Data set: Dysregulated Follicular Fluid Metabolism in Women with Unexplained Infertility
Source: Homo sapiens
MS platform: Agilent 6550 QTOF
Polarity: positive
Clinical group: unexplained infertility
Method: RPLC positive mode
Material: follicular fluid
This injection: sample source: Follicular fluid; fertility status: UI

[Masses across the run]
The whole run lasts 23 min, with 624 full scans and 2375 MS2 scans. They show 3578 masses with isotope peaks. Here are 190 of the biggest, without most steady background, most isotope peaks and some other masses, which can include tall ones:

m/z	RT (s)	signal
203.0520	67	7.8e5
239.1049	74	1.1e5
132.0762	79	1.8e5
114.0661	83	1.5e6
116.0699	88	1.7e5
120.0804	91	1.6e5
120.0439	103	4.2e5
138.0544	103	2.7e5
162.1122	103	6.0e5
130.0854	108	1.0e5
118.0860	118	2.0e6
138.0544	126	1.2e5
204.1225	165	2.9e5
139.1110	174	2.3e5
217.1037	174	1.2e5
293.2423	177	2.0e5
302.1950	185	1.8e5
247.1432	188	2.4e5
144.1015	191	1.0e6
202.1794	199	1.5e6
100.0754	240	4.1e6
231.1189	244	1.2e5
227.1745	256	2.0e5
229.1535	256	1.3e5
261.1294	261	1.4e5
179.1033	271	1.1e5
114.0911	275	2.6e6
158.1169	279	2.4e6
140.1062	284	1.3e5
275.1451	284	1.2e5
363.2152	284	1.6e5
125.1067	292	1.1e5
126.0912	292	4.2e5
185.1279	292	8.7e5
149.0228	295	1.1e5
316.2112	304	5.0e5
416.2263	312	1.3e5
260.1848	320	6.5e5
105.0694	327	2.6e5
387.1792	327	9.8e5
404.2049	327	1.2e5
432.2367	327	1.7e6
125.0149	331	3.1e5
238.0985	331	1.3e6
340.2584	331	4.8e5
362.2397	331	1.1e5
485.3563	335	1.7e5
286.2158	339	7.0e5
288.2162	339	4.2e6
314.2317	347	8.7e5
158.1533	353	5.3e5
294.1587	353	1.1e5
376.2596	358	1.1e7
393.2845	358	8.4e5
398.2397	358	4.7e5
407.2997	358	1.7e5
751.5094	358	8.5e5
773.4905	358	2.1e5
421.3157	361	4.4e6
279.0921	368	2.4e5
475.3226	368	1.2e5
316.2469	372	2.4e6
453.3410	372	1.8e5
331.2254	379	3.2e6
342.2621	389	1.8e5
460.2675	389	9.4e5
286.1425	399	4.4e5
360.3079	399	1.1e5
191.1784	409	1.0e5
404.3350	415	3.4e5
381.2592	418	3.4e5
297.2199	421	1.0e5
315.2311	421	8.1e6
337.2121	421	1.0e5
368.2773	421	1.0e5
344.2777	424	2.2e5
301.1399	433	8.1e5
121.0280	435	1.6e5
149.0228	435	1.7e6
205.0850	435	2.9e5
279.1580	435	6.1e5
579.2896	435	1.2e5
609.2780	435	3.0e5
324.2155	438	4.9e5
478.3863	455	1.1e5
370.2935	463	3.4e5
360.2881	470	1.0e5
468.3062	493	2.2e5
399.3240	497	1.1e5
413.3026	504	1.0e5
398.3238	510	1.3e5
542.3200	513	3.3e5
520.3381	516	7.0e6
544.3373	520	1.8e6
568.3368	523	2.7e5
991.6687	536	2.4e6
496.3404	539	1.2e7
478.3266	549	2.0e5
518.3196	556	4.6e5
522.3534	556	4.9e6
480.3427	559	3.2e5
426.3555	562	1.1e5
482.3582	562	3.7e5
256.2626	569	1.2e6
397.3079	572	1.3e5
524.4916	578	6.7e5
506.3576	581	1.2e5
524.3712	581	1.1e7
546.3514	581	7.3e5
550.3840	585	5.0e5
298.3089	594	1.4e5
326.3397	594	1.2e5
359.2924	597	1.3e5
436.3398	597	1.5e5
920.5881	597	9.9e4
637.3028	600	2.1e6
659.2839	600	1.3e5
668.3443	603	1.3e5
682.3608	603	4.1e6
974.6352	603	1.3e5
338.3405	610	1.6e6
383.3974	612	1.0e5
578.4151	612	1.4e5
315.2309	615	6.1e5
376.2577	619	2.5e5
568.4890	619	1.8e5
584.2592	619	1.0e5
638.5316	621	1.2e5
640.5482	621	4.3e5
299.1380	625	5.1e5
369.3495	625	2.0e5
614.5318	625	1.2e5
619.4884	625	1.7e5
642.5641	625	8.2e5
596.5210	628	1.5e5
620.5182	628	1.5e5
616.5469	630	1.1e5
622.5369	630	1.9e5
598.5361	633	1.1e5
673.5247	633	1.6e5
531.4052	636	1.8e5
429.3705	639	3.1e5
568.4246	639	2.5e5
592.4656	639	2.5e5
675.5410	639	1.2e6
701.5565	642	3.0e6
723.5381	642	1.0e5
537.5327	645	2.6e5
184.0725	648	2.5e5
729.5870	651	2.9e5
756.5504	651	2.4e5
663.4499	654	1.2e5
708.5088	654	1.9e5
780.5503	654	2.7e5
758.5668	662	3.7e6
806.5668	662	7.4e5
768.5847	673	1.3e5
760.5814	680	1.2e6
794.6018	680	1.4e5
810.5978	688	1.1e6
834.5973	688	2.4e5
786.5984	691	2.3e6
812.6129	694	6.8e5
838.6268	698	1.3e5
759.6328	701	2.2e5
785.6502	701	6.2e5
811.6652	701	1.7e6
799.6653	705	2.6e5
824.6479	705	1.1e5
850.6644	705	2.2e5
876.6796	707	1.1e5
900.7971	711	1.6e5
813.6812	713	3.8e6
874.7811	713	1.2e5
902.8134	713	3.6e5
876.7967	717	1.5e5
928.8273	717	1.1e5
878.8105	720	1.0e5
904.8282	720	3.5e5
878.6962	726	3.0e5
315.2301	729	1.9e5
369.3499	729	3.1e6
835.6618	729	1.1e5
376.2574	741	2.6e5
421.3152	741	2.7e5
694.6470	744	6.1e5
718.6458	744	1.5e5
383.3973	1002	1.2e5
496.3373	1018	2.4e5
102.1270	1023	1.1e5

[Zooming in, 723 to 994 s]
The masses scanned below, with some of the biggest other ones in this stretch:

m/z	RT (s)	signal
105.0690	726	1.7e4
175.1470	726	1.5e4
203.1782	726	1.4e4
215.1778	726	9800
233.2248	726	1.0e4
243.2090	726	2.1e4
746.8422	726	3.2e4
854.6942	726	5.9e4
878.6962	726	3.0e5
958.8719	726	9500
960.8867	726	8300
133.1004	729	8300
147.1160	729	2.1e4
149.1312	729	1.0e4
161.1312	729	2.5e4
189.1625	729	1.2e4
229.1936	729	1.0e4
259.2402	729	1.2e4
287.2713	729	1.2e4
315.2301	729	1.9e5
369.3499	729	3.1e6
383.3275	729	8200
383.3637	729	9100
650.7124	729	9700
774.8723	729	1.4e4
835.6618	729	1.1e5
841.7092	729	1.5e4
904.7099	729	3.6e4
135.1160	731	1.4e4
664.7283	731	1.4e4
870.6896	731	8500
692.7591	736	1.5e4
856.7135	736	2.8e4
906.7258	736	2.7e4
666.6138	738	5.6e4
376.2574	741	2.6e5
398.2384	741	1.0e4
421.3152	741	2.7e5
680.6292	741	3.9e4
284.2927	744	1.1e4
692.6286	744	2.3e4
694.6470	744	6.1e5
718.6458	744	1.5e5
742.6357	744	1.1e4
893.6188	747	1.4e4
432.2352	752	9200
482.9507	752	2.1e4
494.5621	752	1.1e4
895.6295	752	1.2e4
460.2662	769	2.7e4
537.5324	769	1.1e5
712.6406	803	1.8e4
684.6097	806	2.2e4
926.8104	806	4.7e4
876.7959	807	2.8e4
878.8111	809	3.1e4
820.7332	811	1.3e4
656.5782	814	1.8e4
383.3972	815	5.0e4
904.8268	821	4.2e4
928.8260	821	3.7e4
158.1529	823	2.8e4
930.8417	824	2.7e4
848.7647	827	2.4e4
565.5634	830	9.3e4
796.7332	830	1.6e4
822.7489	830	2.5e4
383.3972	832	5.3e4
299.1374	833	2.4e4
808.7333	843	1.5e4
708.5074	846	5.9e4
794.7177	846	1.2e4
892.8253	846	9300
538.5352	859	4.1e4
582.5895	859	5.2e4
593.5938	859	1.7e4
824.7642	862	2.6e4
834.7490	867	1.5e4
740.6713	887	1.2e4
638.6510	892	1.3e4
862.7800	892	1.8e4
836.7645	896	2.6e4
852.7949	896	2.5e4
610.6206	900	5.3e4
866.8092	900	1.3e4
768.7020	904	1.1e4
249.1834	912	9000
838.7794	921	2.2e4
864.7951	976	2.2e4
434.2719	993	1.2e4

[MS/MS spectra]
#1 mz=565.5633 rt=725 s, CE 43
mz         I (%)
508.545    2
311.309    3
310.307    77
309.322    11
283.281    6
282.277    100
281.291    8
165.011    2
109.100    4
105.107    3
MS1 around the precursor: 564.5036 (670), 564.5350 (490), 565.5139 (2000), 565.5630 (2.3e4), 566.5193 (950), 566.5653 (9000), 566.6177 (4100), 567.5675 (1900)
Tentative composition C36H73N2O2+. This spectrum alone may not be enough to confirm it. Estimated probability 0.83.
Possible structures for C36H72N2O2 [M+H]+ (probability):
- N-[2-(hexadecanoylamino)ethyl]octadecanamide, CCCCCCCCCCCCCCCCCC(=O)NCCNC(=O)CCCCCCCCCCCCCCC, p=0.11
- CCCCCCCCCCCCCCCC(=O)NCCN(CC)C(=O)CCCCCCCCCCCCCCC (in silico), p=0.05
- none of these, p=0.84
Peaks:
- m/z 310.307 C20H40NO+
- m/z 282.277 C18H36NO+

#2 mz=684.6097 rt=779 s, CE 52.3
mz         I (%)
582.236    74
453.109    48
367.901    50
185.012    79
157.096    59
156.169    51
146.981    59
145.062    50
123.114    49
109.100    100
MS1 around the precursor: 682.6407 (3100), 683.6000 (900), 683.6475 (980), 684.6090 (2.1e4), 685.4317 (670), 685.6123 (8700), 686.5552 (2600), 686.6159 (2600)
Tentative composition C41H82NO6+. Some main peaks are unassigned, so the spectrum may be mixed.

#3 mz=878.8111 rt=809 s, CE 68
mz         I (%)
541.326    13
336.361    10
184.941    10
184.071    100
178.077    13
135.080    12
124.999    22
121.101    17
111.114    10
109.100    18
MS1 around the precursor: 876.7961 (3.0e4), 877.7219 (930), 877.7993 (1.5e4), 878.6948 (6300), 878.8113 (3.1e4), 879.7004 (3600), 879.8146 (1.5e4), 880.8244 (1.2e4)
Fragments with one fitting formula: 135.080 C9H11O+, 121.101 C9H13+, 109.100 C8H13+. Formula: undetermined. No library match.

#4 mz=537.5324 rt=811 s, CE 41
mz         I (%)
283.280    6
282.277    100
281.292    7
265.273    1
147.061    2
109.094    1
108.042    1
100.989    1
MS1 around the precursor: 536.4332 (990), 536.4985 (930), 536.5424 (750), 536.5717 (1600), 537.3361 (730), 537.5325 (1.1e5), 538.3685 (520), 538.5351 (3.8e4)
Ion formula C34H69N2O2+; adduct and structure open. This scan alone may not settle the call. Estimated probability 0.98.
Peaks:
- m/z 282.277 C18H36NO+

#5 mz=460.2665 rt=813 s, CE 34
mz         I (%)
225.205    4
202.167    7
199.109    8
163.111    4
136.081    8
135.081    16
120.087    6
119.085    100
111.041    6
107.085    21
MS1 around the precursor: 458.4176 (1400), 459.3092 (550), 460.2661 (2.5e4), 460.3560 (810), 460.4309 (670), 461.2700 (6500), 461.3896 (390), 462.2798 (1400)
Tentative composition C26H38NO6+. This scan alone may not settle the call. Estimated probability 0.86.
Peaks:
- m/z 163.111 C11H15O+
- m/z 119.085 C9H11+
- m/z 107.085 C8H11+

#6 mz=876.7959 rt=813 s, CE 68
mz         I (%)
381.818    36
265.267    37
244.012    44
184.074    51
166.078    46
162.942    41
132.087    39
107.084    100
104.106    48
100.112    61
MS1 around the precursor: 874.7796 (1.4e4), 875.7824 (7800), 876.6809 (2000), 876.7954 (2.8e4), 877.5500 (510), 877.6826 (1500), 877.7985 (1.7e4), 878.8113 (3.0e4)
Fragments with one fitting formula: 107.084 C8H11+, 104.106 C5H14NO+, 100.112 C6H14N+. Formula: undetermined. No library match.

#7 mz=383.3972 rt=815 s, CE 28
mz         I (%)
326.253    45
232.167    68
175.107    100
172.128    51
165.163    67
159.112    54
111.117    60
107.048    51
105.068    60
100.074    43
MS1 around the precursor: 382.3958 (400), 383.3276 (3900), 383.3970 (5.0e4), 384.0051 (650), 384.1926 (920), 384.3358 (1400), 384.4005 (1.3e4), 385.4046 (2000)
Fragments with one fitting formula: 165.163 C12H21+, 159.112 C7H15N2O2+. Formula: undetermined. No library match.

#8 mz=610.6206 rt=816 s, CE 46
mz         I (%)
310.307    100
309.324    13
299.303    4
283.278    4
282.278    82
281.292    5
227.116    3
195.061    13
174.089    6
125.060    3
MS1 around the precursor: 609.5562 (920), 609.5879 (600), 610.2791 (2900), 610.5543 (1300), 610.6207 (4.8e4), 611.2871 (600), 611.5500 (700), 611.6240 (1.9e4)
Tentative composition C38H80N3O2+. Another ion of the same compound would help confirm this. Estimated probability 0.89.
Peaks:
- m/z 310.307 C20H40NO+
- m/z 309.324 C20H41N2+
- m/z 282.278 C18H36NO+
- m/z 281.292 C18H37N2+

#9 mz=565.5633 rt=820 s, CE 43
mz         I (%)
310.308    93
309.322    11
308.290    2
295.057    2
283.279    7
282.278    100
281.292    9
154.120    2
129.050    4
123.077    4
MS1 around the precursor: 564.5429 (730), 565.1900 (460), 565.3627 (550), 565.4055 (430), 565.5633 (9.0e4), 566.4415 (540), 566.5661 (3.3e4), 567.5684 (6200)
Likely N-[2-(hexadecanoylamino)ethyl]octadecanamide, CCCCCCCCCCCCCCCCCC(=O)NCCNC(=O)CCCCCCCCCCCCCCC or a close isomer (C36H72N2O2, [M+H]+). Estimated probability 0.72.
Peaks:
- m/z 310.308 C20H40NO+
- m/z 282.278 C18H36NO+
- m/z 281.292 C18H37N2+

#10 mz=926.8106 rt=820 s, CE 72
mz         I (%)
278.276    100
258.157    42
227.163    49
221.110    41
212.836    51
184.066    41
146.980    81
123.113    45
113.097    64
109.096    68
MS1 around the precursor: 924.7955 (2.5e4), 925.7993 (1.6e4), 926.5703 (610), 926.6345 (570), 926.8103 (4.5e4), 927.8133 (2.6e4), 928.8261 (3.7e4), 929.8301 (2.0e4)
Ion formula C59H108NO6+; adduct and structure open. Some main peaks are unassigned, so the spectrum may be mixed.

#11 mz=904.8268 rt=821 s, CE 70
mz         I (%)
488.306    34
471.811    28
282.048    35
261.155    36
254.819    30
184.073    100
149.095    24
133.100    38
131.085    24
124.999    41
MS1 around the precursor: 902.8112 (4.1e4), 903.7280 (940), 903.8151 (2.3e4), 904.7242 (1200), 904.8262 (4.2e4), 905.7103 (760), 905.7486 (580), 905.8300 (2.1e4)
Fragments with one fitting formula: 133.100 C10H13+, 131.085 C10H11+. Formula: undetermined. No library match.

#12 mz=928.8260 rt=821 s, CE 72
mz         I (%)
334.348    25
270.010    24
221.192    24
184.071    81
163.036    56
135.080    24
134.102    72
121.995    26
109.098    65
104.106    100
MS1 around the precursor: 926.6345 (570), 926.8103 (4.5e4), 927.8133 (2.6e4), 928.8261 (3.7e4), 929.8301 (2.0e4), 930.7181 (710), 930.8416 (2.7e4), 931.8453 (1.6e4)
Fragments with one fitting formula: 135.080 C9H11O+, 104.106 C5H14NO+. Formula: undetermined. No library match.

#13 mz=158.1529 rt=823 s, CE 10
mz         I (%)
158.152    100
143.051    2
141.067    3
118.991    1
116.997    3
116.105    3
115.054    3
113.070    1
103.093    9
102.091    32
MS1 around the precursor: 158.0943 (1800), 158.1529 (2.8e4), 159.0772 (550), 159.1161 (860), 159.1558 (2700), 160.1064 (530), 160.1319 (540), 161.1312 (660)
Ion C9H20NO+, likely [M+H]+ of C9H19NO; structure open. This scan alone may not settle the call. Estimated probability 0.74.
Peaks:
- m/z 158.152 C9H20NO+ precursor
- m/z 102.091 C5H12NO+

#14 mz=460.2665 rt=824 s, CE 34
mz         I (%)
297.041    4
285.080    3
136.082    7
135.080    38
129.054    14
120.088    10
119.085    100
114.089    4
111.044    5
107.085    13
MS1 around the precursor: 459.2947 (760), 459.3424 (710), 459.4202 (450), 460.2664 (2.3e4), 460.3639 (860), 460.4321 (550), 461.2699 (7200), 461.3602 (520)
Tentative composition C26H38NO6+. Estimated probability 0.72.
Peaks:
- m/z 135.080 C9H11O+
- m/z 129.054 C6H9O3+
- m/z 119.085 C9H11+
- m/z 111.044 C6H7O2+
- m/z 107.085 C8H11+

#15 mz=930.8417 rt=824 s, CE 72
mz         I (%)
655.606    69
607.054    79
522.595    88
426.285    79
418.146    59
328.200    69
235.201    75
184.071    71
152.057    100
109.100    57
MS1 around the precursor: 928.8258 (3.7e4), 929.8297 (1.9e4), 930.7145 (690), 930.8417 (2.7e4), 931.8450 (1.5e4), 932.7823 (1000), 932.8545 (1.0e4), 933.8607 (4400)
Fragments with one fitting formula: 109.100 C8H13+. Formula: undetermined. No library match.

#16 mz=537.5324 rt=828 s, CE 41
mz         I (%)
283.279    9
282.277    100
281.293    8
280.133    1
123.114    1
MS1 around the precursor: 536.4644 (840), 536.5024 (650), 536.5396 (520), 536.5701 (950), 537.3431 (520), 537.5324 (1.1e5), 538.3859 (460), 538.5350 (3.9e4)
[M+H]+ of C34H68N2O2; a weak lead is N-[2-(hexadecanoylamino)ethyl]hexadecanamide, CCCCCCCCCCCCCCCC(=O)NCCNC(=O)CCCCCCCCCCCCCCC or something close to it. Estimated probability 0.67. Likely class: Fatty Acyls.
Peaks:
- m/z 282.277 C18H36NO+
- m/z 281.293 C18H37N2+

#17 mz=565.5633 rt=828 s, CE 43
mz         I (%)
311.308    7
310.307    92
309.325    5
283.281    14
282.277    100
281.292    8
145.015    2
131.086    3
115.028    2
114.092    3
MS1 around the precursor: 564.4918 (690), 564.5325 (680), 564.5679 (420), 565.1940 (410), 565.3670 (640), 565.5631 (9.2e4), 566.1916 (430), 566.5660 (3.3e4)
Likely N-[2-(hexadecanoylamino)ethyl]octadecanamide, CCCCCCCCCCCCCCCCCC(=O)NCCNC(=O)CCCCCCCCCCCCCCC or a close isomer (C36H72N2O2, [M+H]+). Estimated probability 0.72.
Peaks:
- m/z 310.307 C20H40NO+
- m/z 309.325 C20H41N2+
- m/z 282.277 C18H36NO+
- m/z 281.292 C18H37N2+

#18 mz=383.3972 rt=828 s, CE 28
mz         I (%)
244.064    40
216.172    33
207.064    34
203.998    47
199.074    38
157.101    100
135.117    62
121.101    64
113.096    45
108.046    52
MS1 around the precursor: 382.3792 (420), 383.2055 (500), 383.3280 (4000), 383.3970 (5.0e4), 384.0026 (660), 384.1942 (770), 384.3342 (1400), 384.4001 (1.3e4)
Fragments with one fitting formula: 157.101 C12H13+, 135.117 C10H15+, 121.101 C9H13+. Tentative formulas, best first: C24H51N2O+, score 0.10. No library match.

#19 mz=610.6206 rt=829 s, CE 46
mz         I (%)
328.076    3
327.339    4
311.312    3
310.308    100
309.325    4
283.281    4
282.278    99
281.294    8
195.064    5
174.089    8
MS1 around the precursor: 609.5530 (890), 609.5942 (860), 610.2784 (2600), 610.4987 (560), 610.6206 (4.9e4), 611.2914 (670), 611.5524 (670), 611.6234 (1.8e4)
Tentative composition C38H80N3O2+. Another ion of the same compound would help confirm this. Estimated probability 0.88.
Peaks:
- m/z 310.308 C20H40NO+
- m/z 309.325 C20H41N2+
- m/z 282.278 C18H36NO+
- m/z 281.294 C18H37N2+

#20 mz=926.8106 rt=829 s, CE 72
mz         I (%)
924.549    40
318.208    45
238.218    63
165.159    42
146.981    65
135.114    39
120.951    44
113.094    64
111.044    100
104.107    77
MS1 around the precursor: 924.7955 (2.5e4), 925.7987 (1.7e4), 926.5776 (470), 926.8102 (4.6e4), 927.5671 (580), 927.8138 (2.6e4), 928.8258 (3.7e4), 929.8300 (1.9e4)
Ion formula C59H108NO6+; adduct and structure open. Some main peaks are unassigned, so the spectrum may be mixed.

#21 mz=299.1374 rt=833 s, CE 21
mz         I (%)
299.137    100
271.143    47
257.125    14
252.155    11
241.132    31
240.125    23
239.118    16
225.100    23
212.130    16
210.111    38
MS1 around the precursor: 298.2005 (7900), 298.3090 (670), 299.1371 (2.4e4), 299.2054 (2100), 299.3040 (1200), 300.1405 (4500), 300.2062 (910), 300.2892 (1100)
Ion formula C17H19N2O3+; adduct and structure open. Estimated probability 0.94.
Peaks:
- m/z 299.137 C17H19N2O3+ precursor
- m/z 271.143 C16H19N2O2+
- m/z 241.132 C15H17N2O+
- m/z 240.125 C15H16N2O+•
- m/z 225.100 C14H13N2O+
- m/z 212.130 C14H16N2+•
- m/z 210.111 C11H16NO3+

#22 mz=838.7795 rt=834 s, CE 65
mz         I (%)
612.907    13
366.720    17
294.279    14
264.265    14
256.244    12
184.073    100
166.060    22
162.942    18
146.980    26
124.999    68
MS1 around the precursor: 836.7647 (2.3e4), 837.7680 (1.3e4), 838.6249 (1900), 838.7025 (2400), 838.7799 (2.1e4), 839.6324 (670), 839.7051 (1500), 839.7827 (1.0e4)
Formula: undetermined. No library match.

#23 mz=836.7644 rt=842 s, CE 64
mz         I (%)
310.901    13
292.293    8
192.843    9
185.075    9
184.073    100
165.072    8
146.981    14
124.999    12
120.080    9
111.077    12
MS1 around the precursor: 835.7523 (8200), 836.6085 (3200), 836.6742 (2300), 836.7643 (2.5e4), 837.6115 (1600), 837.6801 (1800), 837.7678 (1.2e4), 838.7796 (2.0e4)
Fragments with one fitting formula: 120.080 C8H10N+. Formula: undetermined. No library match.

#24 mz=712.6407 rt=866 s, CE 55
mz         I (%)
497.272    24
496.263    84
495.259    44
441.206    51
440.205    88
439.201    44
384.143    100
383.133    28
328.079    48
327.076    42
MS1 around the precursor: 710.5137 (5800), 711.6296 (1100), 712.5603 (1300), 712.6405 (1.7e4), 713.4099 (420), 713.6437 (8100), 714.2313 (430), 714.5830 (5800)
Tentative composition C43H86NO6+. Some main peaks are unassigned, so the spectrum may be mixed.

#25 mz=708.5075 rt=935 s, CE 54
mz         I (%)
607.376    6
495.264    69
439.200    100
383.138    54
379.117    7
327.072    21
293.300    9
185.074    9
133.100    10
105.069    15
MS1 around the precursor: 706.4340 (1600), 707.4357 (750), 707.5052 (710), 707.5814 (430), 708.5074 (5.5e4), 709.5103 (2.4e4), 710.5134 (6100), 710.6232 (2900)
Fragments with one fitting formula: 133.100 C10H13+, 105.069 C8H9+. Formula: undetermined. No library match.

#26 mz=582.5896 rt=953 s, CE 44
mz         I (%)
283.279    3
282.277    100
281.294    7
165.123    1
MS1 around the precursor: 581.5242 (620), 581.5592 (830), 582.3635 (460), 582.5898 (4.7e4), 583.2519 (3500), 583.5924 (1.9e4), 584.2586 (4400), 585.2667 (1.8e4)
Tentative composition C36H76N3O2+. Estimated probability 0.51.
Possible structures for C36H72N2O2 [M+NH4]+ (probability):
- N-[2-(hexadecanoylamino)ethyl]octadecanamide, CCCCCCCCCCCCCCCCCC(=O)NCCNC(=O)CCCCCCCCCCCCCCC, p=0.43
- none of these, p=0.57
Peaks:
- m/z 282.277 C18H36NO+
- m/z 281.294 C18H37N2+

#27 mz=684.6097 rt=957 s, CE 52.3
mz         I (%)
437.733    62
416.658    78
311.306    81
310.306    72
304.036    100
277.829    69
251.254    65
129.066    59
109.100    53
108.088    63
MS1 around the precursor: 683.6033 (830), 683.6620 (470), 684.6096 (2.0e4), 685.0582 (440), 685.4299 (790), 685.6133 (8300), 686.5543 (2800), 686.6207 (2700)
Tentative composition C41H82NO6+. Some main peaks are unassigned, so the spectrum may be mixed.

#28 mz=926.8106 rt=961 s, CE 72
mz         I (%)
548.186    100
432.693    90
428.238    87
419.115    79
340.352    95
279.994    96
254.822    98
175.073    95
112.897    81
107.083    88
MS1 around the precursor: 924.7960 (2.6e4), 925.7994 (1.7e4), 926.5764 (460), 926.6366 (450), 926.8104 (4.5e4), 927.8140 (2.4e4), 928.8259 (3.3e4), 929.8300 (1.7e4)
Tentative composition C59H108NO6+. This scan alone may not settle the call. Some main peaks are unassigned, so the spectrum may be mixed.

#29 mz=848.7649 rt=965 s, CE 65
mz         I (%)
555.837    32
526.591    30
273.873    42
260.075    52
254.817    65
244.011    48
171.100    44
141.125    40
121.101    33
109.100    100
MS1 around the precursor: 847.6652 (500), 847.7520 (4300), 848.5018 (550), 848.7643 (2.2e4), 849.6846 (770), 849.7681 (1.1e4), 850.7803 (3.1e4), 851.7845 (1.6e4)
Tentative composition C53H102NO6+. Some main peaks are unassigned, so the spectrum may be mixed.

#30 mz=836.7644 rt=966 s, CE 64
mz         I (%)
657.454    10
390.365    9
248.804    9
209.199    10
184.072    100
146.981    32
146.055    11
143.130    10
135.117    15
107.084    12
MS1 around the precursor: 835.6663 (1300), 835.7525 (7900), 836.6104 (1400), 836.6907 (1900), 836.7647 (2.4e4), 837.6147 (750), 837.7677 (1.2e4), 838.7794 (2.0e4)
Fragments with one fitting formula: 107.084 C8H11+. Formula: undetermined. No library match.

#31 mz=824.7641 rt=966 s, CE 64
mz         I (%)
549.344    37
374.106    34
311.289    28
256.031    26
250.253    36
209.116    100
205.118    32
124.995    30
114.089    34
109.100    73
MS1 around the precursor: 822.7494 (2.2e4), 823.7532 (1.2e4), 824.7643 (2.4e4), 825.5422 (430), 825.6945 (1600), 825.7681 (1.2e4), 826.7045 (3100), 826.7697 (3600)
Tentative composition C51H102NO6+.

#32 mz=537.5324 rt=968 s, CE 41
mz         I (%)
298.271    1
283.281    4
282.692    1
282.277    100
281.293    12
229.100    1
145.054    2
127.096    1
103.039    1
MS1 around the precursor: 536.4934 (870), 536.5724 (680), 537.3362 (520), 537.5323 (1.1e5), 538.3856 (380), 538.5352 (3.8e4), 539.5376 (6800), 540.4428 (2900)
[M+H]+ of C34H68N2O2; a weak lead is N-[2-(hexadecanoylamino)ethyl]hexadecanamide, CCCCCCCCCCCCCCCC(=O)NCCNC(=O)CCCCCCCCCCCCCCC or something close to it. Estimated probability 0.66. Likely class: Fatty Acyls.
Peaks:
- m/z 282.277 C18H36NO+
- m/z 281.293 C18H37N2+

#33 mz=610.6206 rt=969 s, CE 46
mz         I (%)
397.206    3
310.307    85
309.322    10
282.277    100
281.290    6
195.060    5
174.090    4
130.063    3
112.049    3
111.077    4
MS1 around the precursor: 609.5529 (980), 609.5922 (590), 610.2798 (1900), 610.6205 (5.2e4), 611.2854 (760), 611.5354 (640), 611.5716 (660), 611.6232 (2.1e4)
Ion formula C38H80N3O2+; adduct and structure open. Another ion of the same compound would help confirm this. Estimated probability 0.91.
Peaks:
- m/z 310.307 C20H40NO+
- m/z 282.277 C18H36NO+

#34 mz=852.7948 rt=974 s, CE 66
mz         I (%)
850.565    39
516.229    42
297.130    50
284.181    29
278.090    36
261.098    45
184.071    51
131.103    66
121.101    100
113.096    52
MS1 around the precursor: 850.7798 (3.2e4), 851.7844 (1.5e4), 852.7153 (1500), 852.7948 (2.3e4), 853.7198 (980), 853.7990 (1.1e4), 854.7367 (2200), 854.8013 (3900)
Fragments with one fitting formula: 121.101 C9H13+, 113.096 C7H13O+. Formula: undetermined. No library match.

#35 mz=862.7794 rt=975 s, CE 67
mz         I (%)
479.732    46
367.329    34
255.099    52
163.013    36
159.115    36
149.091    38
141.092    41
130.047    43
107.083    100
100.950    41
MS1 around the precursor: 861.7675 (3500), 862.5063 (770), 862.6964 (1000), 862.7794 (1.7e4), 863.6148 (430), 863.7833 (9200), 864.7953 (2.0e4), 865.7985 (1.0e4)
Tentative composition C54H104NO6+. This scan alone may not settle the call. Some main peaks are unassigned, so the spectrum may be mixed.

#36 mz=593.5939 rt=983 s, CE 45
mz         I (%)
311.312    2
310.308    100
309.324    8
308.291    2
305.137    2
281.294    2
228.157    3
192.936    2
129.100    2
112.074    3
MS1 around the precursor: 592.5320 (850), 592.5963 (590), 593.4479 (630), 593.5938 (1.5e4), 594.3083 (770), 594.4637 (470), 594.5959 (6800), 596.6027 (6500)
Ion C38H77N2O2+, likely [M+H]+ of C38H76N2O2; structure open. Estimated probability 0.96.
Possible structures for C38H76N2O2 [M+H]+ (probability):
- CCCCCCCCCCCCCCCCCC(=O)NCCNC(=O)CCCCCCCCCCCCCCCCC, p=0.57
- N-(2-aminoethyl)-N-octadecanoyloctadecanamide, CCCCCCCCCCCCCCCCCC(=O)N(CCN)C(=O)CCCCCCCCCCCCCCCCC, p=0.04
- none of these, p=0.39
Peaks:
- m/z 310.308 C20H40NO+
- m/z 309.324 C20H41N2+

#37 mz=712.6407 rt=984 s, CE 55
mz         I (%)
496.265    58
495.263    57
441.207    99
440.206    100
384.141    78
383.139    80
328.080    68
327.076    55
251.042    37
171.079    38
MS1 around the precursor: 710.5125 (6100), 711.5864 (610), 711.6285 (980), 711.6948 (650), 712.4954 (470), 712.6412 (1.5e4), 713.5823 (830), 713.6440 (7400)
Tentative composition C43H86NO6+. Some main peaks are unassigned, so the spectrum may be mixed.

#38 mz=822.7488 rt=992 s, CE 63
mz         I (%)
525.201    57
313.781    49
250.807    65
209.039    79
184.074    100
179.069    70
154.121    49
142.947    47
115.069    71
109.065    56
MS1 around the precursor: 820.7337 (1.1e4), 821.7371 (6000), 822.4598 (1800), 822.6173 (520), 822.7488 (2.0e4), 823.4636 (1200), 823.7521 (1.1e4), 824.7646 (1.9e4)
Fragments with one fitting formula: 109.065 C7H9O+. Formula: undetermined. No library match.

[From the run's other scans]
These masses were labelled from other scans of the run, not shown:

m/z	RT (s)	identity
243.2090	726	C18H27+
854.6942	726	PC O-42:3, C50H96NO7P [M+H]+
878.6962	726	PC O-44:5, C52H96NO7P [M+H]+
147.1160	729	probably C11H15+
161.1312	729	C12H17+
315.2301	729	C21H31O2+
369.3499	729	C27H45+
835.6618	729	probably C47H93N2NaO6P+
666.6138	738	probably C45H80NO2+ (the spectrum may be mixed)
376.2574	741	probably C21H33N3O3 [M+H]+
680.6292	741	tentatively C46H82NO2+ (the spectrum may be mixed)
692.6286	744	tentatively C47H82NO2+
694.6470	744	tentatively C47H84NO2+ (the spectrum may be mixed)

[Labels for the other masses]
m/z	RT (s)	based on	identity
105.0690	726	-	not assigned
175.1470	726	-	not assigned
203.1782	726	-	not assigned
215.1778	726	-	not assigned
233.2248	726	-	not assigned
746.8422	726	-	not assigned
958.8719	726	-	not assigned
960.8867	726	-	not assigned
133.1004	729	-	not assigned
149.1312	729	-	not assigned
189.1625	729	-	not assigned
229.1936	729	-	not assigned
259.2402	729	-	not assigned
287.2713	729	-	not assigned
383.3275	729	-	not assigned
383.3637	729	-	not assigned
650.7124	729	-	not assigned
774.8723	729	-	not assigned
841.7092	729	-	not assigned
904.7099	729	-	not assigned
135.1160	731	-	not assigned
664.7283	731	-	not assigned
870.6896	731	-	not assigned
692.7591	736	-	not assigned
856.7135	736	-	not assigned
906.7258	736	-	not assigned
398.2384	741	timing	probably [M+Na]+ of the molecule that gives 376.2574 (C21H33N3O3)
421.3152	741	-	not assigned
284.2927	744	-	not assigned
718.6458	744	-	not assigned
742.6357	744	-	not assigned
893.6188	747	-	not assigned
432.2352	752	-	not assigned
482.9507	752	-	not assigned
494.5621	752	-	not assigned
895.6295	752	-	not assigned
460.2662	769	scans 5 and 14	tentatively C26H38NO6+
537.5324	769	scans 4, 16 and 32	tentatively N-[2-(hexadecanoylamino)ethyl]hexadecanamide or an isomer, C34H68N2O2 [M+H]+, usually a lab contaminant
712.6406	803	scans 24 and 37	tentatively C43H86NO6+ (the spectrum may be mixed)
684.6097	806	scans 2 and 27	tentatively C41H82NO6+ (the spectrum may be mixed)
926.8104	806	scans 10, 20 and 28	probably C59H108NO6+ (the spectrum may be mixed)
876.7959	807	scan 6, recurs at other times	not assigned (perhaps background, or a peak's tail)
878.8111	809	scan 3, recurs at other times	not assigned (perhaps background, or a peak's tail)
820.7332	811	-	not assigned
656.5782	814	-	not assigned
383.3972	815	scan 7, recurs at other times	not assigned (perhaps background, or a peak's tail)
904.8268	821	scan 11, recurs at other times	not assigned (perhaps background, or a peak's tail)
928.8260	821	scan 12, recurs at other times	not assigned (perhaps background, or a peak's tail)
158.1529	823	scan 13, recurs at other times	probably C9H19NO [M+H]+ (perhaps background, or a peak's tail)
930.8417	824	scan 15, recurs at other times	not assigned (perhaps background, or a peak's tail)
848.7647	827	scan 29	tentatively C53H102NO6+ (the spectrum may be mixed)
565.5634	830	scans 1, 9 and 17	likely N-[2-(hexadecanoylamino)ethyl]octadecanamide or an isomer, C36H72N2O2 [M+H]+, usually a lab contaminant
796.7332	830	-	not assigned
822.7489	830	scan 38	not assigned
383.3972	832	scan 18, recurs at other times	not assigned (perhaps background, or a peak's tail)
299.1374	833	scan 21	C17H19N2O3+
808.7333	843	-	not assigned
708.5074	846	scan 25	not assigned
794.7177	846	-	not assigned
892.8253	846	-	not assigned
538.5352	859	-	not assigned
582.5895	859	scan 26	tentatively C36H76N3O2+
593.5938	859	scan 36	probably C38H76N2O2 [M+H]+
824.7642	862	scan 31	tentatively C51H102NO6+
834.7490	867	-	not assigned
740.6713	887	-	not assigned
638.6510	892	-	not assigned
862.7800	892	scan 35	tentatively C54H104NO6+ (the spectrum may be mixed)
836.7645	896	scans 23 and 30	not assigned
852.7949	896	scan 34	not assigned
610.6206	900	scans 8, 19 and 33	tentatively C38H80N3O2+
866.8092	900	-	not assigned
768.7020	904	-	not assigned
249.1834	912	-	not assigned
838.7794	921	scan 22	not assigned
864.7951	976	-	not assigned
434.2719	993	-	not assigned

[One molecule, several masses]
- At 741 s, 2 masses probably come from one molecule, C21H33N3O3: 376.2574 [M+H]+ and 398.2384 [M+Na]+.